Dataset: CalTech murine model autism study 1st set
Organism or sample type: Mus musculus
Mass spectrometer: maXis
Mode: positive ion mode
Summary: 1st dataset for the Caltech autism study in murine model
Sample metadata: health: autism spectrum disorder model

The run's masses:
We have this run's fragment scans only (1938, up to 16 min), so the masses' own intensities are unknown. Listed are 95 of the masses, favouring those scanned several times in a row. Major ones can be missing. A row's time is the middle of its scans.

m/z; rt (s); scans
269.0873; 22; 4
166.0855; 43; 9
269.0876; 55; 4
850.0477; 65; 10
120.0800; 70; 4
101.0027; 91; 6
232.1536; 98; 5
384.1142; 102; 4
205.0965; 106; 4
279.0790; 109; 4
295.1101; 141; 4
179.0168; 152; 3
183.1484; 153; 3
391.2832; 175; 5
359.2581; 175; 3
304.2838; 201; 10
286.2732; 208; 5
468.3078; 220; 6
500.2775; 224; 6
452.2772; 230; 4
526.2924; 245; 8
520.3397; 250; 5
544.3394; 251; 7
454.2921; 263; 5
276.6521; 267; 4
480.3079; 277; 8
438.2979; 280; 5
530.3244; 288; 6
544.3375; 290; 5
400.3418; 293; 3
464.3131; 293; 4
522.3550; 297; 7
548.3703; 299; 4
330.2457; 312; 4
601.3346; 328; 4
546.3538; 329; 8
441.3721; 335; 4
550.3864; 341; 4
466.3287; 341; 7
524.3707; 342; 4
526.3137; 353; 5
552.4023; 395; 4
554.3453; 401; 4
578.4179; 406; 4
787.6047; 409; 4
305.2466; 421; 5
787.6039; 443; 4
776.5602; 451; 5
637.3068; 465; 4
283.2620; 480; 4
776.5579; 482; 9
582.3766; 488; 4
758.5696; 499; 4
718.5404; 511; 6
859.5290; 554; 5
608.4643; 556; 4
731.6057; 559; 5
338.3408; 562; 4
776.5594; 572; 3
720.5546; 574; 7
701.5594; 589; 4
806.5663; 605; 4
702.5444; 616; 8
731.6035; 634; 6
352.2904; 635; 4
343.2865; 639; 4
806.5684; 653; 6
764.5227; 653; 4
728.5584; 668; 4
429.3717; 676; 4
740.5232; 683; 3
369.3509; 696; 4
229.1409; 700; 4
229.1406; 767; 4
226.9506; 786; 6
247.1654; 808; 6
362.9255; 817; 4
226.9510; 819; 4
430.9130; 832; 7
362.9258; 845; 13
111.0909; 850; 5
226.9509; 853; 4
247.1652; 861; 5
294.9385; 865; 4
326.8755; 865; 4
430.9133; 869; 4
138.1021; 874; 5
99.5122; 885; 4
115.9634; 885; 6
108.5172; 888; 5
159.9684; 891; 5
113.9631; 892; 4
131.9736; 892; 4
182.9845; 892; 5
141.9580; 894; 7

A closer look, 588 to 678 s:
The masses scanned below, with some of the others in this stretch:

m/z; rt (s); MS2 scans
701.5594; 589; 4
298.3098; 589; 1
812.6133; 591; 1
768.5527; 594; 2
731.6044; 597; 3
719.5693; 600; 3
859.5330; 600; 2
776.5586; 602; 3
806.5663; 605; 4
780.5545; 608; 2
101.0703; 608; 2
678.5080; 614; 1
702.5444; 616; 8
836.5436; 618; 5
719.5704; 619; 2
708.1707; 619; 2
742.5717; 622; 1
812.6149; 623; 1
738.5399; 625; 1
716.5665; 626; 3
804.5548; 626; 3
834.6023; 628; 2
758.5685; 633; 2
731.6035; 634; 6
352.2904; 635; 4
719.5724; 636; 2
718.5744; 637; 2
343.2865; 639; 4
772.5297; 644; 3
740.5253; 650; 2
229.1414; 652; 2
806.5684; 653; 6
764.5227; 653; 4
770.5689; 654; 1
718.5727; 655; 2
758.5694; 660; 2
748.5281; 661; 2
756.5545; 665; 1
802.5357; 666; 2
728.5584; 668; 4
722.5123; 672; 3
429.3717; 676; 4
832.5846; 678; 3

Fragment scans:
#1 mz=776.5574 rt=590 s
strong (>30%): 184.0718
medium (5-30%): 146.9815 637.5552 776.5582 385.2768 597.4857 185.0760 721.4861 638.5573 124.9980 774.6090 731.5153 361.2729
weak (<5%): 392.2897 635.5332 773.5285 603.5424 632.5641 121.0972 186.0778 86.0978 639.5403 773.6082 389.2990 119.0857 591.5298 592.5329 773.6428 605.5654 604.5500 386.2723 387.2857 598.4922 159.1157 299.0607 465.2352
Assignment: C45H79NO7P+; most likely C45H78NO7P as [M+H]+. No structure assigned. Likely class: Glycerophospholipids.
Annotated peaks:
184.0718 C5H15NO4P+
361.2729 C23H37O3+
385.2768 C28H35N+•
392.2897 C20H43NO4P+
637.5552 C43H73O3+ loss of C2H6NO4P
776.5582 C45H79NO7P+ (precursor)

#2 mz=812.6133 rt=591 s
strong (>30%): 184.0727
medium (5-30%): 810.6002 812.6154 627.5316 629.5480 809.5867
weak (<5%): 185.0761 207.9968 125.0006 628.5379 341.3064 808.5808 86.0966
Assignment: Fragments are those of a phosphatidylcholine. Mass fits PC 38:3, C46H86NO8P, as [M+H]+.
Annotated peaks:
184.0727 C5H15NO4P+
627.5316 C41H71O4+
629.5480 C41H73O4+ loss of C5H14NO4P
812.6154 C46H87NO8P+ (precursor)

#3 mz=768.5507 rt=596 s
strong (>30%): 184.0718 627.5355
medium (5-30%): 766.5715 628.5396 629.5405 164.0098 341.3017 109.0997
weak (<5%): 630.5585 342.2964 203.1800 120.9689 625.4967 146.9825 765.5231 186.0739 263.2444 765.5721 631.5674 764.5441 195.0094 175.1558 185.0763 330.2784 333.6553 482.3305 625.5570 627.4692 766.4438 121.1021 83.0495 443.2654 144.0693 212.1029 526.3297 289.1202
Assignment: Ion formula C43H79NO8P+; adduct and structure open. Likely class: Glycerophospholipids.
Annotated peaks:
109.0997 C8H13+
164.0098 C4H7NO4P+
184.0718 C5H15NO4P+
341.3017 C21H41O3+
627.5355 C41H71O4+ loss of C2H8NO4P

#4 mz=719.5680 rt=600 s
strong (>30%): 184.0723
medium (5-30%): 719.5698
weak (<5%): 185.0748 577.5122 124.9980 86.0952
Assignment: C39H80N2O7P+; most likely C39H79N2O7P as [M+H]+. No structure assigned.
Annotated peaks:
184.0723 C5H15NO4P+
719.5698 C39H80N2O7P+ (precursor)

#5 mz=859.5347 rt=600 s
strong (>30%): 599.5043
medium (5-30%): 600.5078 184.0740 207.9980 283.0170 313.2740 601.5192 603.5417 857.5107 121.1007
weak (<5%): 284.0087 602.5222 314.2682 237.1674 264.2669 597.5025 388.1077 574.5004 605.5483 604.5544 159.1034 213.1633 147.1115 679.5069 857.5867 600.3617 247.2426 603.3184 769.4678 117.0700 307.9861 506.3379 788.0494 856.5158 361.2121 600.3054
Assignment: C45H80O13P+; most likely C45H79O13P as [M+H]+. No structure assigned. Likely class: Glycerophospholipids.
Annotated peaks:
121.1007 C9H13+
237.1674 C11H25O5+
313.2740 C19H37O3+
599.5043 C39H67O4+
601.5192 C39H69O4+

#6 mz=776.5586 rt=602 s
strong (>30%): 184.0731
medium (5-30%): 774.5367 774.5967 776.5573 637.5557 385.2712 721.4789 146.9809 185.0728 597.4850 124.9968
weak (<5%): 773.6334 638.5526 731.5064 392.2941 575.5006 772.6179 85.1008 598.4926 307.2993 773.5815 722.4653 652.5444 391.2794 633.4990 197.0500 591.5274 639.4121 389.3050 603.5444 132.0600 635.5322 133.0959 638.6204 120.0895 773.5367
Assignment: C45H79NO7P+; most likely C45H78NO7P as [M+H]+. No structure assigned. Likely class: Glycerophospholipids. A better scan would help confirm this.
Annotated peaks:
184.0731 C5H15NO4P+
637.5557 C43H73O3+ loss of C2H6NO4P
776.5573 C45H79NO7P+ (precursor)

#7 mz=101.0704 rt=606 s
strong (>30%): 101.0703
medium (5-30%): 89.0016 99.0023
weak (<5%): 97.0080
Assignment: Best ion formula, uncertain: C4H9N2O+. A better scan would help confirm this.

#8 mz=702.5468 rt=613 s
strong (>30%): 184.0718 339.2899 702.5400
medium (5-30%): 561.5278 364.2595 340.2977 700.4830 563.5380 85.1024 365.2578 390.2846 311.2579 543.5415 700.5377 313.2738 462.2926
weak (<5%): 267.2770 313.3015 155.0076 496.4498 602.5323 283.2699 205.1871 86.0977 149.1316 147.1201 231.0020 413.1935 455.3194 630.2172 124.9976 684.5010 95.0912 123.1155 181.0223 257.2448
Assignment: Best ion formula, uncertain: C39H77NO7P+. Likely class: Glycerophospholipids. A better scan would help confirm this.
Annotated peaks:
184.0718 C5H15NO4P+
311.2579 C19H35O3+
313.2738 C19H37O3+
339.2899 C21H39O3+
340.2977 C24H38N+
364.2595 C18H39NO4P+
563.5380 C37H71O3+ loss of C2H6NO4P
702.5400 C39H77NO7P+ (precursor)

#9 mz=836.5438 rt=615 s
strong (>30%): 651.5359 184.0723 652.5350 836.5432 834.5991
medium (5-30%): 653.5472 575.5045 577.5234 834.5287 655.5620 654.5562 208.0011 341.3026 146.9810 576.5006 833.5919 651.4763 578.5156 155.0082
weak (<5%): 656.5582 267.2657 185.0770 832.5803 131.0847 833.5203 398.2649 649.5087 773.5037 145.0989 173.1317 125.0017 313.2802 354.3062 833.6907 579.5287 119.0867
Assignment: Ion formula C46H79NO10P+; adduct and structure open.

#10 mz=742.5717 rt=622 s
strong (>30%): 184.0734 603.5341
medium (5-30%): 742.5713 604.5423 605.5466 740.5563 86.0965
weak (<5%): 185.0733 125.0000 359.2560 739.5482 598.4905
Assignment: Lipid: PC O-34:3 (C42H80NO7P, [M+H]+).
Annotated peaks:
86.0965 C5H12N+
184.0734 C5H15NO4P+
603.5341 C39H71O4+ loss of C3H10NO3P
604.5423 C35H75NO4P+ loss of C7H6O3
605.5466 C39H73O4+ loss of C3H8NO3P
742.5713 C42H81NO7P+ (precursor)

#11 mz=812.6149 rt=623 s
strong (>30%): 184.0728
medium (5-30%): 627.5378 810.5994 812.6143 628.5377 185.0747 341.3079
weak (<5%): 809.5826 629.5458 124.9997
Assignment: Fragments are those of a phosphatidylcholine. Mass fits PC 38:3, C46H86NO8P, as [M+H]+. Sum composition; the individual chains are not resolved.
Annotated peaks:
184.0728 C5H15NO4P+
628.5377 C37H75NO4P+ loss of C9H12O4
629.5458 C41H73O4+ loss of C5H14NO4P
812.6143 C46H87NO8P+ (precursor)

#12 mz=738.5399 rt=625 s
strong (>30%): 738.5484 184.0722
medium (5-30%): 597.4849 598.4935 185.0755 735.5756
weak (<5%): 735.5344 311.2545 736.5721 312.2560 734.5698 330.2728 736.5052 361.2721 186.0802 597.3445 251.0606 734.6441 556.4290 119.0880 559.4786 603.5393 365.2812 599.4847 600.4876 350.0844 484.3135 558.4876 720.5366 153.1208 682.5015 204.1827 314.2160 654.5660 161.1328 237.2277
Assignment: Level 3: PC O-34:5 | C42H76NO7P | [M+H]+.
Annotated peaks:
184.0722 C5H15NO4P+
361.2721 C23H37O3+
598.4935 C35H69NO4P+ loss of C7H8O3
738.5484 C42H77NO7P+ (precursor)

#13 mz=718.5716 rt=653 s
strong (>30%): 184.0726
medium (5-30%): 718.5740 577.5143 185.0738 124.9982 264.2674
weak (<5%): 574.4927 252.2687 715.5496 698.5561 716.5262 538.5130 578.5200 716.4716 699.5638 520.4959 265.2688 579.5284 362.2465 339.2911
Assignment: Lipid: PC O-32:1 (C40H80NO7P, [M+H]+).
Annotated peaks:
124.9982 C2H6O4P+
184.0726 C5H15NO4P+
264.2674 C18H34N+
577.5143 C37H69O4+
718.5740 C40H81NO7P+ (precursor)

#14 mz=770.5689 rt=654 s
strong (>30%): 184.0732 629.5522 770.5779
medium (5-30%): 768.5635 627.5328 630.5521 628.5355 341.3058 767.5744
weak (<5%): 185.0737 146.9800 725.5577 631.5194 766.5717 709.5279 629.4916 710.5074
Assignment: Ion formula C43H81NO8P+; adduct and structure open.
Annotated peaks:
184.0732 C5H15NO4P+
341.3058 C21H41O3+
627.5328 C41H71O4+
629.5522 C41H73O4+ loss of C2H8NO4P
630.5521 C37H77NO4P+ loss of C6H4O4

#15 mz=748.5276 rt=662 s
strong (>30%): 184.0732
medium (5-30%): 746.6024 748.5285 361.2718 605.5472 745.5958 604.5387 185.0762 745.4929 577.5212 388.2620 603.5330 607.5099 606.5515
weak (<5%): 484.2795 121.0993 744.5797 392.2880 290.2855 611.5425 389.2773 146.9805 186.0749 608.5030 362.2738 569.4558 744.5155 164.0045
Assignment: Best ion formula, uncertain: C43H75NO7P+.
Annotated peaks:
184.0732 C5H15NO4P+
361.2718 C23H37O3+
484.2795 C25H43NO6P+
603.5330 C39H71O4+ loss of C4H4NO3P
605.5472 C39H73O4+ loss of C4H2NO3P
607.5099 C41H67O3+ loss of C2H8NO4P
748.5285 C43H75NO7P+ (precursor)

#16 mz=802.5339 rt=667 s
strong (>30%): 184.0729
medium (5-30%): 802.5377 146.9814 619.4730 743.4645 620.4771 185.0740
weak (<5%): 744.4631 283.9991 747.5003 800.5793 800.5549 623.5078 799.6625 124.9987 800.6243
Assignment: Ion formula C44H78NNaO8P+; adduct and structure open. Likely class: Glycerophospholipids.
Annotated peaks:
146.9814 C2H5NaO4P+
619.4730 C41H63O4+
743.4645 C41H69NaO8P+ loss of C3H9N
802.5377 C44H78NNaO8P+ (precursor)

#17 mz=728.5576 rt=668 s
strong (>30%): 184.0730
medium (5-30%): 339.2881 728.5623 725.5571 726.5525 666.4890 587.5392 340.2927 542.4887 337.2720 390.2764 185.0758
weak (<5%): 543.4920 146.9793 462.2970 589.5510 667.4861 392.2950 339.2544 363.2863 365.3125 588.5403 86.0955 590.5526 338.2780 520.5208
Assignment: Ion formula C41H79NO7P+; adduct and structure open. Likely class: Glycerophospholipids.
Annotated peaks:
184.0730 C5H15NO4P+
337.2720 C21H37O3+
339.2881 C21H39O3+
462.2970 C23H45NO6P+
587.5392 C39H71O3+ loss of C2H8NO4P
728.5623 C41H79NO7P+ (precursor)

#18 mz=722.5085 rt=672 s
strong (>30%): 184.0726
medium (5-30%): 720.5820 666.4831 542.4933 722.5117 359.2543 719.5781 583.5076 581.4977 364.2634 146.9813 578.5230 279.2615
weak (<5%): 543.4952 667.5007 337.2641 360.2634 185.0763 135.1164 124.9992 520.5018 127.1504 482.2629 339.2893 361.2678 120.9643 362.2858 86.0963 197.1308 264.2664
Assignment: Best ion formula, uncertain: C41H73NO7P+.
Annotated peaks:
184.0726 C5H15NO4P+
359.2543 C23H35O3+
364.2634 C25H34NO+
542.4933 C36H64NO2+ loss of C5H9O5P
583.5076 C39H67O3+ loss of C2H6NO4P
666.4831 C38H69NO6P+ loss of C3H4O
722.5117 C41H73NO7P+ (precursor)

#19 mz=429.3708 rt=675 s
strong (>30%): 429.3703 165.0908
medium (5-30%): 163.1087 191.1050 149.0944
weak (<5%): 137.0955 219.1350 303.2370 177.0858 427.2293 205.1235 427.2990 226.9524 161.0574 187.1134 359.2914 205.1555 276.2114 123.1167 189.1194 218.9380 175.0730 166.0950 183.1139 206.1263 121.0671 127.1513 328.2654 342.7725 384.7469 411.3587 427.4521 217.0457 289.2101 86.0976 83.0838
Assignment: Ion formula C29H49O2+; adduct and structure open.
Annotated peaks:
123.1167 C9H15+
137.0955 C9H13O+
165.0908 C10H13O2+
191.1050 C12H15O2+
359.2914 C24H39O2+ loss of C5H10
411.3587 C29H47O+ loss of H2O
429.3703 C29H49O2+ (precursor)

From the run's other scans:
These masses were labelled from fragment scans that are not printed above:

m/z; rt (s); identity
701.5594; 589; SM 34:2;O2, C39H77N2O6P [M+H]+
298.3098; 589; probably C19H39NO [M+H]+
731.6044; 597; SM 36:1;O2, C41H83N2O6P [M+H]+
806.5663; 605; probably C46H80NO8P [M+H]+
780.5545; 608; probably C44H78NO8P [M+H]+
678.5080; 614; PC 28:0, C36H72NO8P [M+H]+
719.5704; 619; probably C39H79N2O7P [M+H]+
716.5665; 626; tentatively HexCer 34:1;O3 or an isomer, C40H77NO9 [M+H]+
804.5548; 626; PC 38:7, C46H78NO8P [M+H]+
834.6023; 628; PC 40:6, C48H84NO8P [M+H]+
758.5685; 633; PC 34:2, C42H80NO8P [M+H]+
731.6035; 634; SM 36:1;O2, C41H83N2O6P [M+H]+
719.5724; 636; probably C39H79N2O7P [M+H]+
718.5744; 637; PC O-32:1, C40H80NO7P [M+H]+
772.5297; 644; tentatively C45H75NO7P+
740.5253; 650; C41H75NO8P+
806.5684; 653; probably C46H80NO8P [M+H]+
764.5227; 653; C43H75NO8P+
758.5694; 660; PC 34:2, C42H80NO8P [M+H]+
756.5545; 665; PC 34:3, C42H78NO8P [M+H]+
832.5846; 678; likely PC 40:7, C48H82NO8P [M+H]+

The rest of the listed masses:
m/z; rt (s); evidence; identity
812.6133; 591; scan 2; PC 38:3, C46H86NO8P [M+H]+
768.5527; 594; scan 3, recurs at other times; C43H79NO8P+ (perhaps background, or a peak's tail)
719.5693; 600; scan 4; probably C39H79N2O7P [M+H]+
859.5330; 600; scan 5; probably C45H79O13P [M+H]+
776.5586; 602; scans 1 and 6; probably C45H78NO7P [M+H]+
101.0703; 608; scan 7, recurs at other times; tentatively C4H9N2O+ (perhaps background, or a peak's tail)
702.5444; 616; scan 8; tentatively C39H77NO7P+
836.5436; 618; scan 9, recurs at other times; probably C46H79NO10P+ (perhaps background, or a peak's tail)
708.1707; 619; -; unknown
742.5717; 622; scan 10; PC O-34:3, C42H80NO7P [M+H]+
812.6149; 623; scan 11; PC 38:3, C46H86NO8P [M+H]+
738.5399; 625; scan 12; PC O-34:5, C42H76NO7P [M+H]+
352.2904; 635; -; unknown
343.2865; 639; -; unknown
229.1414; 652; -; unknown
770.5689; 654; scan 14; C43H81NO8P+
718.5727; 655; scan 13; PC O-32:1, C40H80NO7P [M+H]+
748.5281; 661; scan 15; tentatively C43H75NO7P+
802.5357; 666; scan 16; C44H78NNaO8P+
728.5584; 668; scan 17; C41H79NO7P+
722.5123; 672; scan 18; tentatively C41H73NO7P+
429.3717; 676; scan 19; C29H49O2+